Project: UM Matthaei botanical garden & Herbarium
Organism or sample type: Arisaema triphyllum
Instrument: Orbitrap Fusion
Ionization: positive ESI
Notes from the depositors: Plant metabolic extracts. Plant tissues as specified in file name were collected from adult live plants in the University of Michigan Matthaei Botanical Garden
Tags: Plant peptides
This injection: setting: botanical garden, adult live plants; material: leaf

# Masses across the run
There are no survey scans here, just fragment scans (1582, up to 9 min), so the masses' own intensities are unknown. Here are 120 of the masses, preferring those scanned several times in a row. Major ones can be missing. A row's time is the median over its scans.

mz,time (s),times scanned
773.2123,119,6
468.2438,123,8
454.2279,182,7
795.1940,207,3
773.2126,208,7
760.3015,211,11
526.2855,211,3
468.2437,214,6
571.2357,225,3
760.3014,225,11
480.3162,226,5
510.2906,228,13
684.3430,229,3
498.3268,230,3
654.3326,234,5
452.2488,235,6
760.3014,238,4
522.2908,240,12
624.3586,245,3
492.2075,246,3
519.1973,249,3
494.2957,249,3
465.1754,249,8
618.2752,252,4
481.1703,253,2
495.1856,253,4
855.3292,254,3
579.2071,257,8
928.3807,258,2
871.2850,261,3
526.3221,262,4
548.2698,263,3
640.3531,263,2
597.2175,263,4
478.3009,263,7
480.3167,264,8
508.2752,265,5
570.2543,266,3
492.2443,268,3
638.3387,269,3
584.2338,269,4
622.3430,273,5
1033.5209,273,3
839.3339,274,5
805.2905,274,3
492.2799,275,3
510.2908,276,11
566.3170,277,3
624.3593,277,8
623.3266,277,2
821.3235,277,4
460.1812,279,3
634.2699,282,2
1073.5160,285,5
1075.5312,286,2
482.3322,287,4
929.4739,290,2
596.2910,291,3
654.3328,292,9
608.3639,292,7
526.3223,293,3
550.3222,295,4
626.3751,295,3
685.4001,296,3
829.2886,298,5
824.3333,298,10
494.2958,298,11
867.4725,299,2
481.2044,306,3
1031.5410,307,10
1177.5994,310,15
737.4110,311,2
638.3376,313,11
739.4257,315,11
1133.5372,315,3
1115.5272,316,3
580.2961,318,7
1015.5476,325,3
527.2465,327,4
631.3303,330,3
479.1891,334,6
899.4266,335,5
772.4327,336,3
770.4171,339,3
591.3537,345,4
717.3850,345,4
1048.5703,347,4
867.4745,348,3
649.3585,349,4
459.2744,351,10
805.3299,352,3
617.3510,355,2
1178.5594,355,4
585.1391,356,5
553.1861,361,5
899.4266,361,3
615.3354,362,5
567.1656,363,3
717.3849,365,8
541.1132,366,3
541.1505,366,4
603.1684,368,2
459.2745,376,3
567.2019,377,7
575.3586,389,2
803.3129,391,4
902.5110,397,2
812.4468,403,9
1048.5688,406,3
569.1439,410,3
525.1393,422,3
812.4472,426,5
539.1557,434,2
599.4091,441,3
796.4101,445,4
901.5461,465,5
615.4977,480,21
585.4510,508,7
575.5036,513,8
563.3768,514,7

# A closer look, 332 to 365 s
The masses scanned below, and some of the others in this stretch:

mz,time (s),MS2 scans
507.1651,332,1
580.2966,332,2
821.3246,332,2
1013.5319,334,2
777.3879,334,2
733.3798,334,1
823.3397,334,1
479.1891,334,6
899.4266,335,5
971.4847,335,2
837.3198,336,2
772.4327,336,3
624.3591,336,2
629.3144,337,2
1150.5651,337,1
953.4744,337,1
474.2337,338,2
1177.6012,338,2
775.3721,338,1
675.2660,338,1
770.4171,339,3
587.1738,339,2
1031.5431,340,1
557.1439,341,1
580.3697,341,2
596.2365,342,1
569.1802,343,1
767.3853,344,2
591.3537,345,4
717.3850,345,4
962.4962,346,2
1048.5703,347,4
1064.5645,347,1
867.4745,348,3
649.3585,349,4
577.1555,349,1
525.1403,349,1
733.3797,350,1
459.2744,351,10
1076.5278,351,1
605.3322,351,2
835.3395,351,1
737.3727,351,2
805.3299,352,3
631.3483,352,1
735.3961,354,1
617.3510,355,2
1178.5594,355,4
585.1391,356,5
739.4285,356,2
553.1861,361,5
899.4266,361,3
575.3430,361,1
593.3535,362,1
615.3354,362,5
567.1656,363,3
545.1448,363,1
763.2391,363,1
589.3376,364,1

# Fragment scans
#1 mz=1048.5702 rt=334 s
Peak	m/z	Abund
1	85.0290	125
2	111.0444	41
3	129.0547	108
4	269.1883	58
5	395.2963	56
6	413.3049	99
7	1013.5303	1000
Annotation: [M+NH4]+ of C51H82O21; probably Pseudoprotodioscin, CC1=C(CCC(C)COC2OC(CO)C(O)C(O)C2O)OC2CC3C4CC=C5CC(OC6OC(CO)C(OC7OC(C)C(O)C(O)C7O)C(O)C6OC6OC(C)C(O)C(O)C6O)CCC5(C)C4CCC3(C)C12 or a near isomer. Class: Steroids and steroid derivatives. This scan alone may not settle the call.
Fragment ions:
1013.5303: C51H81O20+
413.3049: C27H41O3+
129.0547: C6H9O3+
111.0444: C6H7O2+
85.0290: C4H5O2+
Chance of each structure for C51H82O21 [M+NH4]+:
Pseudoprotodioscin, CC1=C(CCC(C)COC2OC(CO)C(O)C(O)C2O)OC2CC3C4CC=C5CC(OC6OC(CO)C(OC7OC(C)C(O)C(O)C7O)C(O)C6OC6OC(C)C(O)C(O)C6O)CCC5(C)C4CCC3(C)C12, p=0.17
CC1=C(CCC(C)COC2OC(CO)C(O)C(O)C2O)OC2CC3C4CC=C5CC(OC6OC(CO)C(O)C(OC7OC(C)C(O)C(O)C7O)C6OC6OC(C)C(O)C(O)C6O)CCC5(C)C4CCC3(C)C12, p=0.06
CC1=C(CCC(C)COC2C(O)OC(CO)C(O)C2O)OC2CC3C4CC=C5CC(OC6OC(CO)C(OC7OC(C)C(O)C(O)C7O)C(O)C6OC6OC(C)C(O)C(O)C6O)CCC5(C)C4CCC3(C)C12, p=0.04
other, p=0.73

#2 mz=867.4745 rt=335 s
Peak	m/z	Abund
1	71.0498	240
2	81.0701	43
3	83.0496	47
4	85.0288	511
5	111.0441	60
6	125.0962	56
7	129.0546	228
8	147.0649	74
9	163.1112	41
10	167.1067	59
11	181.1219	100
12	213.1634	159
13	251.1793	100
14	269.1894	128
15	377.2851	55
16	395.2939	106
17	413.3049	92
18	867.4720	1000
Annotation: Ion formula C45H71O16+; adduct and structure open. Class: Steroids and steroid derivatives.
Fragment ions:
867.4720: C45H71O16+ (precursor)
413.3049: C27H41O3+
395.2939: C27H39O2+
377.2851: C27H37O+
269.1894: C19H25O+
251.1793: C19H23+
213.1634: C16H21+
181.1219: C11H17O2+
167.1067: C10H15O2+
163.1112: C11H15O+
147.0649: C6H11O4+
129.0546: C6H9O3+
125.0962: C8H13O+
111.0441: C6H7O2+
85.0288: C4H5O2+
83.0496: C5H7O+
81.0701: C6H9+
71.0498: C4H7O+

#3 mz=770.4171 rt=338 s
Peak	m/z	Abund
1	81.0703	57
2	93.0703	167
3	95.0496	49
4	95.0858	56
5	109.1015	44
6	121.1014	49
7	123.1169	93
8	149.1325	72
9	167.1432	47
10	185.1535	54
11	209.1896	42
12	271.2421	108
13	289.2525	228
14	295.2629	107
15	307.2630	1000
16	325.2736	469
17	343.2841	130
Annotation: Fragments with one fitting formula: 149.1325 C11H17+, 123.1169 C9H15+, 95.0858 C7H11+, 93.0703 C7H9+, 81.0703 C6H9+.

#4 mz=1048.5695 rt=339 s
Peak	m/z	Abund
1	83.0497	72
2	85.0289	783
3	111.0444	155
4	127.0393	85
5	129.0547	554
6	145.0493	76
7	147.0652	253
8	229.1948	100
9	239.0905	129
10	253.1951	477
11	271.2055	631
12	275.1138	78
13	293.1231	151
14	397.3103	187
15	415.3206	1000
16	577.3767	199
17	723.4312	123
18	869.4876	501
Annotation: [M+NH4]+ of C51H82O21; probably Pseudoprotodioscin, CC1=C(CCC(C)COC2OC(CO)C(O)C(O)C2O)OC2CC3C4CC=C5CC(OC6OC(CO)C(OC7OC(C)C(O)C(O)C7O)C(O)C6OC6OC(C)C(O)C(O)C6O)CCC5(C)C4CCC3(C)C12 or a near isomer.
Fragment ions:
869.4876: C45H73O16+
723.4312: C39H63O12+
415.3206: C27H43O3+
397.3103: C27H41O2+
293.1231: C12H21O8+
271.2055: C19H27O+
253.1951: C19H25+
239.0905: C12H15O5+
229.1948: C17H25+
147.0652: C6H11O4+
145.0493: C6H9O4+
129.0547: C6H9O3+
127.0393: C6H7O3+
111.0444: C6H7O2+
85.0289: C4H5O2+
83.0497: C5H7O+
Chance of each structure for C51H82O21 [M+NH4]+:
Pseudoprotodioscin, CC1=C(CCC(C)COC2OC(CO)C(O)C(O)C2O)OC2CC3C4CC=C5CC(OC6OC(CO)C(OC7OC(C)C(O)C(O)C7O)C(O)C6OC6OC(C)C(O)C(O)C6O)CCC5(C)C4CCC3(C)C12, p=0.14
CC1=C(CCC(C)COC2OC(CO)C(O)C(O)C2O)OC2CC3C4CC=C5CC(OC6OC(CO)C(O)C(OC7OC(C)C(O)C(O)C7O)C6OC6OC(C)C(O)C(O)C6O)CCC5(C)C4CCC3(C)C12, p=0.06
CC1=C(CCC(C)COC2C(O)OC(CO)C(O)C2O)OC2CC3C4CC=C5CC(OC6OC(CO)C(OC7OC(C)C(O)C(O)C7O)C(O)C6OC6OC(C)C(O)C(O)C6O)CCC5(C)C4CCC3(C)C12, p=0.05
other, p=0.75

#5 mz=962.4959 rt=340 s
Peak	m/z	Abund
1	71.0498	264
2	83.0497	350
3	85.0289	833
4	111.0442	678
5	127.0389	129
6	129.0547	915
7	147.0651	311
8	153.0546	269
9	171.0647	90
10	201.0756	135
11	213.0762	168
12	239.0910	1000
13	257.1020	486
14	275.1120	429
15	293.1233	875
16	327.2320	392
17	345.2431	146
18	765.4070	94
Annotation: Best ion formula, uncertain: C46H76NO20+.
Fragment ions:
765.4070: C40H61O14+
345.2431: C22H33O3+
327.2320: C22H31O2+
293.1233: C12H21O8+
275.1120: C12H19O7+
257.1020: C12H17O6+
239.0910: C12H15O5+
213.0762: C10H13O5+
201.0756: C9H13O5+
171.0647: C8H11O4+
153.0546: C8H9O3+
147.0651: C6H11O4+
129.0547: C6H9O3+
127.0389: C6H7O3+
111.0442: C6H7O2+
85.0289: C4H5O2+
83.0497: C5H7O+
71.0498: C4H7O+

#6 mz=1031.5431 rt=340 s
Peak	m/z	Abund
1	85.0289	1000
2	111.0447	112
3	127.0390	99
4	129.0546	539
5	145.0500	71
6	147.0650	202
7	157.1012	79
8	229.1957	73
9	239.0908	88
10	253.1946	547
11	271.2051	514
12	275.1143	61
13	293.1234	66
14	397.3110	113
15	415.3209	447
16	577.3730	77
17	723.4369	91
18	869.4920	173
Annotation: Ion formula C51H83O21+; adduct and structure open.
Fragment ions:
869.4920: C45H73O16+
723.4369: C32H67O17+
577.3730: C33H53O8+
415.3209: C27H43O3+
397.3110: C27H41O2+
293.1234: C12H21O8+
271.2051: C19H27O+
253.1946: C19H25+
239.0908: C12H15O5+
229.1957: C17H25+
157.1012: C12H13+
147.0650: C6H11O4+
145.0500: C6H9O4+
129.0546: C6H9O3+
127.0390: C6H7O3+
111.0447: C6H7O2+
85.0289: C4H5O2+
Chance of each structure:
Protodioscin, CC(CCC1(O)OC2CC3C4CC=C5CC(OC6OC(CO)C(OC7OC(C)C(O)C(O)C7O)C(O)C6OC6OC(C)C(O)C(O)C6O)CCC5(C)C4CCC3(C)C2C1C)COC1OC(CO)C(O)C(O)C1O as [M+H-H2O]+, p=0.29
Pseudoprotodioscin, CC1=C(CCC(C)COC2OC(CO)C(O)C(O)C2O)OC2CC3C4CC=C5CC(OC6OC(CO)C(OC7OC(C)C(O)C(O)C7O)C(O)C6OC6OC(C)C(O)C(O)C6O)CCC5(C)C4CCC3(C)C12 as [M+H]+, p=0.06
CC(CCC1(O)OC2CC3C4CC=C5CC(OC6OC(CO)C(O)C(OC7OC(C)C(O)C(O)C7O)C6OC6OC(C)C(O)C(O)C6O)CCC5(C)C4CCC3(C)C2C1C)COC1OC(CO)C(O)C(O)C1O as [M+H-H2O]+, p=0.04
other, p=0.61

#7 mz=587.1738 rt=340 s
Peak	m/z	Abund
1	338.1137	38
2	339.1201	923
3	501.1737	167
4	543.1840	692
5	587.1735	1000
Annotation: Likely formula C27H32O13 ([M+Na]+, ion C27H32NaO13+).
Fragment ions:
587.1735: C27H32NaO13+ (precursor)
543.1840: C26H32NaO11+
501.1737: C24H30NaO10+
339.1201: C18H20NaO5+

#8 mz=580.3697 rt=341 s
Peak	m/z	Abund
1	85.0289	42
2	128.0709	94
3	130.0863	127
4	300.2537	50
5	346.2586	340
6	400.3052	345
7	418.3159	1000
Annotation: Precursor loses C6H10O5 to 418.3159. Fragments with one fitting formula: 130.0863 C6H12NO2+, 128.0709 C6H10NO2+. Tentative formulas, best first: C28H54NO11+ 0.32.

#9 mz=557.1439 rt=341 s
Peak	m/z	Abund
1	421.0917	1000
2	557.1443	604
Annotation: Best ion formula, uncertain: C31H25O10+.
Fragment ions:
557.1443: C31H25O10+ (precursor)
421.0917: C23H17O8+

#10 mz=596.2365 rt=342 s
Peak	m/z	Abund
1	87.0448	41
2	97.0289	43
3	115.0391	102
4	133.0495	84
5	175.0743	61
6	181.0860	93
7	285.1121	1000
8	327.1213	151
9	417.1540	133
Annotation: Fragments with one fitting formula: 133.0495 C5H9O4+, 115.0391 C5H7O3+.

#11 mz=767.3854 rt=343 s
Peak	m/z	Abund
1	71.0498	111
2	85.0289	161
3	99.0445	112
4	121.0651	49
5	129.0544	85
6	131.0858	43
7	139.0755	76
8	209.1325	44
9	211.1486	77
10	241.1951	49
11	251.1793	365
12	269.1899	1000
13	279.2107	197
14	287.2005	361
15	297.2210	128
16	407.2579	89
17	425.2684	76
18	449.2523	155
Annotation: Ion formula C39H59O15+; adduct and structure open.
Fragment ions:
449.2523: C25H37O7+
425.2684: C27H37O4+
407.2579: C27H35O3+
297.2210: C21H29O+
287.2005: C19H27O2+
279.2107: C21H27+
269.1899: C19H25O+
251.1793: C19H23+
241.1951: C18H25+
211.1486: C16H19+
209.1325: C16H17+
139.0755: C8H11O2+
131.0858: C10H11+
129.0544: C6H9O3+
121.0651: C8H9O+
99.0445: C5H7O2+
85.0289: C4H5O2+
71.0498: C4H7O+

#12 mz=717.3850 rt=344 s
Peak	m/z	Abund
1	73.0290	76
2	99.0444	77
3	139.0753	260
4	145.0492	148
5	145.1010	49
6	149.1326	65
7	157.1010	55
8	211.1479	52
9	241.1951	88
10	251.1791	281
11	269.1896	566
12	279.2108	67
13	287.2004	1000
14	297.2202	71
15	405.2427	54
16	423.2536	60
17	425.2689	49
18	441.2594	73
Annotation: Fragments with one fitting formula: 157.1010 C12H13+, 149.1326 C11H17+, 99.0444 C5H7O2+, 73.0290 C3H5O2+. Tentative formulas, best first: C39H57O12+ 0.38.

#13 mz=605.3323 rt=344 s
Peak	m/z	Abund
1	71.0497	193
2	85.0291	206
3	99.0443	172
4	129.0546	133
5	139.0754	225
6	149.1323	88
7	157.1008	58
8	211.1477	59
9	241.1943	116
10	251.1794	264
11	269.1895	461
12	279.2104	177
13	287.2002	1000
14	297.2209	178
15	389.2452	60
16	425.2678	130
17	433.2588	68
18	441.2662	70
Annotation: Ion formula C33H49O10+; adduct and structure open.
Fragment ions:
433.2588: C25H37O6+
425.2678: C27H37O4+
297.2209: C21H29O+
287.2002: C19H27O2+
279.2104: C21H27+
269.1895: C19H25O+
251.1794: C19H23+
241.1943: C18H25+
211.1477: C16H19+
157.1008: C12H13+
149.1323: C11H17+
139.0754: C8H11O2+
129.0546: C6H9O3+
99.0443: C5H7O2+
85.0291: C4H5O2+
71.0497: C4H7O+

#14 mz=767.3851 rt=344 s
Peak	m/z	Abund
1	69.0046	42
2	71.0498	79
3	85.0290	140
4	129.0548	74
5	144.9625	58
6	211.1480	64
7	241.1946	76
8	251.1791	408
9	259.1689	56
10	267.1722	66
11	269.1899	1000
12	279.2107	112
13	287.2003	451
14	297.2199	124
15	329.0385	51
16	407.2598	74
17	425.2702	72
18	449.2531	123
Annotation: Ion formula C39H59O15+; adduct and structure open. Class: Steroids and steroid derivatives.
Fragment ions:
449.2531: C25H37O7+
425.2702: C27H37O4+
407.2598: C27H35O3+
287.2003: C19H27O2+
279.2107: C21H27+
269.1899: C19H25O+
259.1689: C17H23O2+
251.1791: C19H23+
241.1946: C18H25+
211.1480: C16H19+
129.0548: C6H9O3+
85.0290: C4H5O2+
71.0498: C4H7O+

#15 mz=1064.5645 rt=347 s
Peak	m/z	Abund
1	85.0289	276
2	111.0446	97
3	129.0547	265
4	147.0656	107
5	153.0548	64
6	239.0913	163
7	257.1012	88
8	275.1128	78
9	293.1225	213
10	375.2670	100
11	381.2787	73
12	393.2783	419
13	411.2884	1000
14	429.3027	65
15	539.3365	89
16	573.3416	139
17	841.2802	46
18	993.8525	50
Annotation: Tentatively CC1COC2(CC1O)OC1CC3C4CC=C5CC(OC6OC(CO)C(OC7OC(C)C(OC8OC(C)C(O)C(O)C8O)C(O)C7O)C(O)C6OC6OC(C)C(O)C(O)C6O)CCC5(C)C4CCC3(C)C1(O)C2C or a related isomer (C51H82O22, [M+NH4]+). Class: Steroids and steroid derivatives.
Fragment ions:
411.2884: C27H39O3+
393.2783: C27H37O2+
381.2787: C26H37O2+
375.2670: C27H35O+
293.1225: C12H21O8+
275.1128: C12H19O7+
257.1012: C12H17O6+
239.0913: C12H15O5+
153.0548: C8H9O3+
147.0656: C6H11O4+
129.0547: C6H9O3+
111.0446: C6H7O2+
85.0289: C4H5O2+

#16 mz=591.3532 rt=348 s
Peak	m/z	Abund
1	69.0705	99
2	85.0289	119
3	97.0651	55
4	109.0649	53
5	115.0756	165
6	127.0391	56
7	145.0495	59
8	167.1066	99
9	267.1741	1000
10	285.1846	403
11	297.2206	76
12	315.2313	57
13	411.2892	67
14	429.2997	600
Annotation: Likely formula C33H50O9 ([M+H]+, ion C33H51O9+).
Fragment ions:
429.2997: C27H41O4+
411.2892: C27H39O3+
315.2313: C21H31O2+
297.2206: C21H29O+
285.1846: C19H25O2+
267.1741: C19H23O+
167.1066: C10H15O2+
145.0495: C6H9O4+
127.0391: C6H7O3+
115.0756: C6H11O2+
109.0649: C7H9O+
97.0651: C6H9O+
85.0289: C4H5O2+
69.0705: C5H9+

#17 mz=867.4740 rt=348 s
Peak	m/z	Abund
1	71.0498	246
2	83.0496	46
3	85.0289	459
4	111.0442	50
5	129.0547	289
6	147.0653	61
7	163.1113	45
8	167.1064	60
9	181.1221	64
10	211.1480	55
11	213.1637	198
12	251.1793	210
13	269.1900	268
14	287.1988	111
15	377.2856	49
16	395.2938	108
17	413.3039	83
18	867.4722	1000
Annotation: Ion formula C45H71O16+; adduct and structure open.
Fragment ions:
867.4722: C45H71O16+ (precursor)
413.3039: C27H41O3+
395.2938: C27H39O2+
269.1900: C19H25O+
251.1793: C19H23+
213.1637: C16H21+
211.1480: C16H19+
181.1221: C11H17O2+
167.1064: C10H15O2+
163.1113: C11H15O+
147.0653: C6H11O4+
129.0547: C6H9O3+
111.0442: C6H7O2+
85.0289: C4H5O2+
83.0496: C5H7O+
71.0498: C4H7O+

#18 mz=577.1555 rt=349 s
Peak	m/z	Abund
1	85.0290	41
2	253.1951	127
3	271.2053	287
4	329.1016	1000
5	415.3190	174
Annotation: Best ion formula, uncertain: C27H29O14+.
Fragment ions:
329.1016: C18H17O6+
253.1951: C19H25+
85.0290: C4H5O2+

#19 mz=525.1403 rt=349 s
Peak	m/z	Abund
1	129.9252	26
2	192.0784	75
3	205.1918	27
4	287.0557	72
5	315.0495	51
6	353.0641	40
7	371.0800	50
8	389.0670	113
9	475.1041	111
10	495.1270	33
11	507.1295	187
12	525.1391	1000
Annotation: Likely formula C27H24O11 ([M+H]+, ion C27H25O11+).
Fragment ions:
525.1391: C27H25O11+ (precursor)
507.1295: C27H23O10+
495.1270: C26H23O10+
475.1041: C26H19O9+
389.0670: C22H13O7+
353.0641: C19H13O7+
315.0495: C16H11O7+
287.0557: C15H11O6+
192.0784: C11H12O3+•

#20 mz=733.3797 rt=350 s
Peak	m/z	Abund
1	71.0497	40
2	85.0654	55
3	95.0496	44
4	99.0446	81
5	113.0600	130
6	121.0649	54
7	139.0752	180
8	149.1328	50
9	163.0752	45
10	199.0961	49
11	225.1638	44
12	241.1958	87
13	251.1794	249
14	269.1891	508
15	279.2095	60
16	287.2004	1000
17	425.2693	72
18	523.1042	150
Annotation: Best ion formula, uncertain: C39H57O13+.
Fragment ions:
425.2693: C27H37O4+
287.2004: C19H27O2+
279.2095: C21H27+
269.1891: C19H25O+
251.1794: C19H23+
241.1958: C18H25+
225.1638: C17H21+
199.0961: C10H15O4+
163.0752: C10H11O2+
149.1328: C11H17+
139.0752: C8H11O2+
121.0649: C8H9O+
113.0600: C6H9O2+
99.0446: C5H7O2+
95.0496: C6H7O+
85.0654: C5H9O+
71.0497: C4H7O+

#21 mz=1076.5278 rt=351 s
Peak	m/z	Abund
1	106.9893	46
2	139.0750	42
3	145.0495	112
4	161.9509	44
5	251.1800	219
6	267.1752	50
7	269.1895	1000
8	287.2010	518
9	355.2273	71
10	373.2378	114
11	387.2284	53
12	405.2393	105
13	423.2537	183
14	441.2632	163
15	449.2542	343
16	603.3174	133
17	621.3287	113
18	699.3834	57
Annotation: Likely formula C51H78O23 ([M+NH4]+, ion C51H82NO23+). This scan alone may not settle the call.
Fragment ions:
621.3287: C33H49O11+
603.3174: C33H47O10+
449.2542: C25H37O7+
441.2632: C27H37O5+
423.2537: C27H35O4+
373.2378: C23H33O4+
355.2273: C23H31O3+
287.2010: C19H27O2+
269.1895: C19H25O+
267.1752: C19H23O+
251.1800: C19H23+
145.0495: C6H9O4+
139.0750: C8H11O2+

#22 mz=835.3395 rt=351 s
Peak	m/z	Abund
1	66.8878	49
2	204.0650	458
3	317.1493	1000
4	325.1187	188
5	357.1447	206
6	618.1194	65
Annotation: Best ion formula, uncertain: C42H51N4O14+.
Fragment ions:
357.1447: C19H21N2O5+
325.1187: C18H17N2O4+
317.1493: C17H21N2O4+
204.0650: C11H10NO3+

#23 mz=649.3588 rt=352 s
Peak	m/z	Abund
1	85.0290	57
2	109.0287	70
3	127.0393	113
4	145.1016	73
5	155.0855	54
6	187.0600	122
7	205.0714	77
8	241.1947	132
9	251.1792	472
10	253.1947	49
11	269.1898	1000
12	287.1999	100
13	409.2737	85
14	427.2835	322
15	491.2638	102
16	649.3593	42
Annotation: Likely formula C35H52O11 ([M+H]+, ion C35H53O11+). Class: Steroids and steroid derivatives.
Fragment ions:
649.3593: C35H53O11+ (precursor)
491.2638: C27H39O8+
427.2835: C27H39O4+
409.2737: C27H37O3+
287.1999: C19H27O2+
269.1898: C19H25O+
253.1947: C19H25+
251.1792: C19H23+
241.1947: C18H25+
205.0714: C8H13O6+
187.0600: C8H11O5+
155.0855: C12H11+
145.1016: C11H13+
127.0393: C6H7O3+
109.0287: C6H5O2+
85.0290: C4H5O2+

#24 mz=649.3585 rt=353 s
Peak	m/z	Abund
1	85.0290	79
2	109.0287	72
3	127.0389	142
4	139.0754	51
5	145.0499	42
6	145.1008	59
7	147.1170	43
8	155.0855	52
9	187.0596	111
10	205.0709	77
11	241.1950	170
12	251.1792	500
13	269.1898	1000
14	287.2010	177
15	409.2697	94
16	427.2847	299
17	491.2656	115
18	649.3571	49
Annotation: Likely formula C35H52O11 ([M+H]+, ion C35H53O11+).
Fragment ions:
649.3571: C35H53O11+ (precursor)
491.2656: C27H39O8+
427.2847: C27H39O4+
287.2010: C19H27O2+
269.1898: C19H25O+
251.1792: C19H23+
241.1950: C18H25+
205.0709: C8H13O6+
187.0596: C8H11O5+
155.0855: C12H11+
147.1170: C11H15+
145.1008: C11H13+
145.0499: C6H9O4+
139.0754: C8H11O2+
127.0389: C6H7O3+
109.0287: C6H5O2+
85.0290: C4H5O2+

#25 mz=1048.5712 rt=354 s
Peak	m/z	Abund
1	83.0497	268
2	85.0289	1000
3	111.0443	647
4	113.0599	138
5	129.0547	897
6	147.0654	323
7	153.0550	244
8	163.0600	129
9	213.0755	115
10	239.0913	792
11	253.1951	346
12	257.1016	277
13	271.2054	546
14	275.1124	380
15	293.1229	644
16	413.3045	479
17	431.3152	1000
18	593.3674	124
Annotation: [M+NH4]+ of C51H82O21; probably Chonglou Saponin VII, CC1CCC2(OC1)OC1CC3C4CC=C5CC(OC6OC(CO)C(OC7OC(C)C(OC8OC(C)C(O)C(O)C8O)C(O)C7O)C(O)C6OC6OC(C)C(O)C(O)C6O)CCC5(C)C4CCC3(C)C1(O)C2C or a near isomer. Class: Steroids and steroid derivatives.
Fragment ions:
593.3674: C33H53O9+
431.3152: C27H43O4+
413.3045: C27H41O3+
293.1229: C12H21O8+
275.1124: C12H19O7+
271.2054: C19H27O+
257.1016: C12H17O6+
253.1951: C19H25+
239.0913: C12H15O5+
213.0755: C10H13O5+
163.0600: C6H11O5+
153.0550: C8H9O3+
147.0654: C6H11O4+
129.0547: C6H9O3+
113.0599: C6H9O2+
111.0443: C6H7O2+
85.0289: C4H5O2+
83.0497: C5H7O+

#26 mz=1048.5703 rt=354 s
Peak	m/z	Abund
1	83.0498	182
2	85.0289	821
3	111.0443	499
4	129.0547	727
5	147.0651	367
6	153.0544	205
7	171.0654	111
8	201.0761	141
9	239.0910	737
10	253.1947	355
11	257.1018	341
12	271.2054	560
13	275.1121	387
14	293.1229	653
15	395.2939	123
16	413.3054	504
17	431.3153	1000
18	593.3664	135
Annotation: [M+NH4]+ of C51H82O21; probably Chonglou Saponin VII, CC1CCC2(OC1)OC1CC3C4CC=C5CC(OC6OC(CO)C(OC7OC(C)C(OC8OC(C)C(O)C(O)C8O)C(O)C7O)C(O)C6OC6OC(C)C(O)C(O)C6O)CCC5(C)C4CCC3(C)C1(O)C2C or a near isomer.
Fragment ions:
593.3664: C33H53O9+
431.3153: C27H43O4+
413.3054: C27H41O3+
395.2939: C27H39O2+
293.1229: C12H21O8+
275.1121: C12H19O7+
271.2054: C19H27O+
257.1018: C12H17O6+
253.1947: C19H25+
239.0910: C12H15O5+
201.0761: C9H13O5+
171.0654: C8H11O4+
153.0544: C8H9O3+
147.0651: C6H11O4+
129.0547: C6H9O3+
111.0443: C6H7O2+
85.0289: C4H5O2+
83.0498: C5H7O+

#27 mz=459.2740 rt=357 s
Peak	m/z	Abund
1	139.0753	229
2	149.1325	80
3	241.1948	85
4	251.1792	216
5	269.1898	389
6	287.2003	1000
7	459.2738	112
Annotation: Ion formula C27H39O6+; adduct and structure open.
Fragment ions:
459.2738: C27H39O6+ (precursor)
287.2003: C19H27O2+
269.1898: C19H25O+
251.1792: C19H23+
241.1948: C18H25+
149.1325: C11H17+
139.0753: C8H11O2+

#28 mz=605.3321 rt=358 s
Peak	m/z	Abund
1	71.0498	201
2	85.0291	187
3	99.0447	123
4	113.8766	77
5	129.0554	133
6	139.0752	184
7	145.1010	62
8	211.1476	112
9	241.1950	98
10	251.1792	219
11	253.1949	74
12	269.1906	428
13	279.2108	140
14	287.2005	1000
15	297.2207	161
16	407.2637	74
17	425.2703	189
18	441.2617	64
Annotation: Ion formula C33H49O10+; adduct and structure open. Class: Steroids and steroid derivatives.
Fragment ions:
441.2617: C27H37O5+
425.2703: C27H37O4+
407.2637: C20H39O8+
297.2207: C21H29O+
287.2005: C19H27O2+
279.2108: C21H27+
269.1906: C19H25O+
253.1949: C19H25+
251.1792: C19H23+
241.1950: C18H25+
211.1476: C16H19+
145.1010: C11H13+
139.0752: C8H11O2+
129.0554: C6H9O3+
99.0447: C5H7O2+
85.0291: C4H5O2+
71.0498: C4H7O+

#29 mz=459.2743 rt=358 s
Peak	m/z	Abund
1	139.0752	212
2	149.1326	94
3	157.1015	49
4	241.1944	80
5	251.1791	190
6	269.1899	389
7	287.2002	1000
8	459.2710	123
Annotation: Likely formula C27H38O6 ([M+H]+, ion C27H39O6+).
Fragment ions:
459.2710: C27H39O6+ (precursor)
287.2002: C19H27O2+
269.1899: C19H25O+
251.1791: C19H23+
241.1944: C18H25+
157.1015: C12H13+
149.1326: C11H17+
139.0752: C8H11O2+

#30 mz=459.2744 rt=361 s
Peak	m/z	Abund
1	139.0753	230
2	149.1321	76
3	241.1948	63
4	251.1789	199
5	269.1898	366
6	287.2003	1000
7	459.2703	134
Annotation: Likely formula C27H38O6 ([M+H]+, ion C27H39O6+).
Fragment ions:
459.2703: C27H39O6+ (precursor)
287.2003: C19H27O2+
269.1898: C19H25O+
251.1789: C19H23+
241.1948: C18H25+
149.1321: C11H17+
139.0753: C8H11O2+

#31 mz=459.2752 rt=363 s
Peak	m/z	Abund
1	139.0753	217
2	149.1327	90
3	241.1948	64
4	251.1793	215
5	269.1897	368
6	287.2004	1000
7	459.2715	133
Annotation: Likely formula C27H38O6 ([M+H]+, ion C27H39O6+).
Fragment ions:
459.2715: C27H39O6+ (precursor)
287.2004: C19H27O2+
269.1897: C19H25O+
251.1793: C19H23+
241.1948: C18H25+
149.1327: C11H17+
139.0753: C8H11O2+

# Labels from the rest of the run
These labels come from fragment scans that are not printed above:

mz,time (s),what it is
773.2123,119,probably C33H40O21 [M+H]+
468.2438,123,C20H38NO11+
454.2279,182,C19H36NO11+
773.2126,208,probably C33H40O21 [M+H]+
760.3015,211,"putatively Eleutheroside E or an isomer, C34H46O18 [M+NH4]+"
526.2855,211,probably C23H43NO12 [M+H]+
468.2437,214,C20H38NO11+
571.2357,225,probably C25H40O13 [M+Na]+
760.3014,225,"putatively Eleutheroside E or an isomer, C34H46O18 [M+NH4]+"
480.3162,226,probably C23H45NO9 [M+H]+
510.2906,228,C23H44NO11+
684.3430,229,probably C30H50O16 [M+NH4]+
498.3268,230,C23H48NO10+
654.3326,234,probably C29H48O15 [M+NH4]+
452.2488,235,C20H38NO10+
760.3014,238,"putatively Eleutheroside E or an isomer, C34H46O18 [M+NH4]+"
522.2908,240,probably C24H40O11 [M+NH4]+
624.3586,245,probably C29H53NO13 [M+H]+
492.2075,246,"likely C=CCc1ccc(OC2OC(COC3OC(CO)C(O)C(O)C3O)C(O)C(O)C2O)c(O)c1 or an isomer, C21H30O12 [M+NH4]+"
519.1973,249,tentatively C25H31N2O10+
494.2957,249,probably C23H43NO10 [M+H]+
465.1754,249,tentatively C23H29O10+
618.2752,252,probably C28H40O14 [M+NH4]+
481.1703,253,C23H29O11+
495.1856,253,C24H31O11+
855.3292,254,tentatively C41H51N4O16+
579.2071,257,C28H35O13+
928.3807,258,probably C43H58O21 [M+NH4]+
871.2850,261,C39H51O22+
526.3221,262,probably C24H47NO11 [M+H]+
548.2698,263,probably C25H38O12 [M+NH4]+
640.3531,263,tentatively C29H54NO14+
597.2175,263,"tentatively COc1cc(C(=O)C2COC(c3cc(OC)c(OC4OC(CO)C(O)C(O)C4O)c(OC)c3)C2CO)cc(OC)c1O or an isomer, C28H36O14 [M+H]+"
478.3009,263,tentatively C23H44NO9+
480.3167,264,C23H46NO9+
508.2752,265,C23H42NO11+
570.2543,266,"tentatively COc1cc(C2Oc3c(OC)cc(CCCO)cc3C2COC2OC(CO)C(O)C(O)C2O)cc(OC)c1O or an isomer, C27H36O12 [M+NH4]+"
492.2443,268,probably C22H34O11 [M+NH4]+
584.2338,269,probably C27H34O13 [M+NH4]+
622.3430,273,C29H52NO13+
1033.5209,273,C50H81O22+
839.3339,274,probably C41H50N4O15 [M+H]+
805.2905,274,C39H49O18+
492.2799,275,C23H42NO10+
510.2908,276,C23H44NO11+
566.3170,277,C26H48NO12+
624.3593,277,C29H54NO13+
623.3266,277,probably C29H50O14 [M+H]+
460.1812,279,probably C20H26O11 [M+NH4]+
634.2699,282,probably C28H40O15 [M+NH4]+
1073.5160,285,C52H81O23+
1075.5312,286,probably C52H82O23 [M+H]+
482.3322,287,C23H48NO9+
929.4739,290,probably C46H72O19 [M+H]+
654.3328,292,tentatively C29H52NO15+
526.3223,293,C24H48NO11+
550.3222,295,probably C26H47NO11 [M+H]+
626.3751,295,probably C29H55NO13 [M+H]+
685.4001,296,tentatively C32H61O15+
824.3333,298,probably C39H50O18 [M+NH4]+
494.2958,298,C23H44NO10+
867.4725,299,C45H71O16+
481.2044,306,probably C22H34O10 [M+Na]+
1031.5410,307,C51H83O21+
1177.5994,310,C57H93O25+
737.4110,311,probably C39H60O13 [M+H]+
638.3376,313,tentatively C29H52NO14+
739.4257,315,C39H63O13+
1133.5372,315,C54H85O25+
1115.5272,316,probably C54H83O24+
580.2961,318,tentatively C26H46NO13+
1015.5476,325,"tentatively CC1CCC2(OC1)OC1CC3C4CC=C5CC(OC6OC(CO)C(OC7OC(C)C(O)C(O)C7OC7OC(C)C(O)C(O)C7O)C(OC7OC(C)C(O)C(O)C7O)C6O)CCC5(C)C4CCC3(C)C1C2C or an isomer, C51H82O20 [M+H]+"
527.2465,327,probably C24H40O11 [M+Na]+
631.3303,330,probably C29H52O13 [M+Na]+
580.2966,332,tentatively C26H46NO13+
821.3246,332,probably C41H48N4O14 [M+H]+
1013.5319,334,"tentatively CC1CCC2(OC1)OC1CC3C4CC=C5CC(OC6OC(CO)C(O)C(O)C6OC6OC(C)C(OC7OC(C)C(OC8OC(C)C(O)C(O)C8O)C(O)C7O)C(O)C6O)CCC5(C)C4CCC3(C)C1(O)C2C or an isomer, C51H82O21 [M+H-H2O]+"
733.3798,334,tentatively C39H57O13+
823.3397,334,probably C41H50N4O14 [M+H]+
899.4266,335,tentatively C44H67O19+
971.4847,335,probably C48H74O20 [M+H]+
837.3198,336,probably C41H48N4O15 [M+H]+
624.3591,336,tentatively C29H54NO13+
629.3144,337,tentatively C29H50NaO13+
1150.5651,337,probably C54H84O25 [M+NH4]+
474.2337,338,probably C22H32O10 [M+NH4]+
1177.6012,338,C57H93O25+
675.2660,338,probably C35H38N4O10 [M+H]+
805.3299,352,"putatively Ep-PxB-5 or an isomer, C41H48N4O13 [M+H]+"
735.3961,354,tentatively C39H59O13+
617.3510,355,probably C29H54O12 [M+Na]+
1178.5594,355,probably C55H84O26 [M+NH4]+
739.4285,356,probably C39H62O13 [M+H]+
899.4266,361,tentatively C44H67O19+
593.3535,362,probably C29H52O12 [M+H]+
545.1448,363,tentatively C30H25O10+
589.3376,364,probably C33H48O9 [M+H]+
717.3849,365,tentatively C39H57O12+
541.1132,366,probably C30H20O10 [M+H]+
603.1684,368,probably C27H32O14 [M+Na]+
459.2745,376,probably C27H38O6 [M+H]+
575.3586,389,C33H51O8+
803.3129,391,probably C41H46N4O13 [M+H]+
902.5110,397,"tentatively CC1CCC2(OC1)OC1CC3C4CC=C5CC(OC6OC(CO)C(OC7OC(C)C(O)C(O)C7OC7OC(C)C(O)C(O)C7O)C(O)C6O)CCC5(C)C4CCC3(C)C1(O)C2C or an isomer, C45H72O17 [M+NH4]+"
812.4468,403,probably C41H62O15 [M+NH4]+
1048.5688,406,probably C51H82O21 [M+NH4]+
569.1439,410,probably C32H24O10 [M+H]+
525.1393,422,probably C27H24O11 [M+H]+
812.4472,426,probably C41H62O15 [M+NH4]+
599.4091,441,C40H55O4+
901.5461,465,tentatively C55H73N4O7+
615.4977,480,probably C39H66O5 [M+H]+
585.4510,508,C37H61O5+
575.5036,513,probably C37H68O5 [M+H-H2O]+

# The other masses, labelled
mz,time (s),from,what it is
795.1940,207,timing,probably [M+Na]+ of the molecule that gives 773.2126 (C33H40O21)
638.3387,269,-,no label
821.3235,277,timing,probably [M+H-H2O]+ of the molecule that gives 839.3339 (C41H50N4O15)
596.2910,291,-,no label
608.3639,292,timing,probably [M+H-H2O]+ of the molecule that gives 626.3751 (C29H55NO13)
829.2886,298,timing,probably [M+Na]+ of the molecule that gives 824.3333 (C39H50O18)
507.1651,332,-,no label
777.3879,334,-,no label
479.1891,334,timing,probably [M+Na]+ of the molecule that gives 474.2337 (C22H32O10)
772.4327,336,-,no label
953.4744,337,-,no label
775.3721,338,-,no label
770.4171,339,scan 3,no label
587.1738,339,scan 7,probably C27H32O13 [M+Na]+
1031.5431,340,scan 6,C51H83O21+
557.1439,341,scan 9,tentatively C31H25O10+
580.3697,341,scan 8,no label
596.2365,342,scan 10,no label
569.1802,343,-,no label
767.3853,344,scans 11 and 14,C39H59O15+
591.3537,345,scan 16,probably C33H50O9 [M+H]+
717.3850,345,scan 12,no label
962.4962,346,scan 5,tentatively C46H76NO20+
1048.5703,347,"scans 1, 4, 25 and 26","likely Pseudoprotodioscin or an isomer, C51H82O21 [M+NH4]+"
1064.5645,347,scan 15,"tentatively CC1COC2(CC1O)OC1CC3C4CC=C5CC(OC6OC(CO)C(OC7OC(C)C(OC8OC(C)C(O)C(O)C8O)C(O)C7O)C(O)C6OC6OC(C)C(O)C(O)C6O)CCC5(C)C4CCC3(C)C1(O)C2C or an isomer, C51H82O22 [M+NH4]+"
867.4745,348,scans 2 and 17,C45H71O16+
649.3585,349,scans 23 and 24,probably C35H52O11 [M+H]+
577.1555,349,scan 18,tentatively C27H29O14+
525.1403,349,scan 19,probably C27H24O11 [M+H]+
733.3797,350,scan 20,tentatively C39H57O13+
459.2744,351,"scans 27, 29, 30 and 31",probably C27H38O6 [M+H]+
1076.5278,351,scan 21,probably C51H78O23 [M+NH4]+
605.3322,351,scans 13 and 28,C33H49O10+
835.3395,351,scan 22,tentatively C42H51N4O14+
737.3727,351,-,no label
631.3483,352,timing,probably [M+H-H2O]+ of the molecule that gives 649.3585 (C35H52O11)
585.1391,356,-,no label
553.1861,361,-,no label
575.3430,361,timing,probably [M+H-H2O]+ of the molecule that gives 593.3535 (C29H52O12)
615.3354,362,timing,probably [M+Na]+ of the molecule that gives 593.3535 (C29H52O12)
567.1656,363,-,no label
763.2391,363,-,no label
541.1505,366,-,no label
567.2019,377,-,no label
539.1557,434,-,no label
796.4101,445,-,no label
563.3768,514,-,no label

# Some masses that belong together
- At 208 s, 2 masses probably come from one molecule, C33H40O21: 773.2126 [M+H]+ and 795.1940 [M+Na]+.
- At 274 s, 2 masses probably come from one molecule, C41H50N4O15: 839.3339 [M+H]+ and 821.3235 [M+H-H2O]+.
- At 295 s, 2 masses probably come from one molecule, C29H55NO13: 626.3751 [M+H]+ and 608.3639 [M+H-H2O]+.
- At 298 s, 2 masses probably come from one molecule, C39H50O18: 824.3333 [M+NH4]+ and 829.2886 [M+Na]+.
- At 338 s, 2 masses probably come from one molecule, C22H32O10: 474.2337 [M+NH4]+ and 479.1891 [M+Na]+.
- At 349 s, 2 masses probably come from one molecule, C35H52O11: 649.3585 [M+H]+ and 631.3483 [M+H-H2O]+.
- At 362 s, 3 masses probably come from one molecule, C29H52O12: 593.3535 [M+H]+, 615.3354 [M+Na]+ and 575.3430 [M+H-H2O]+.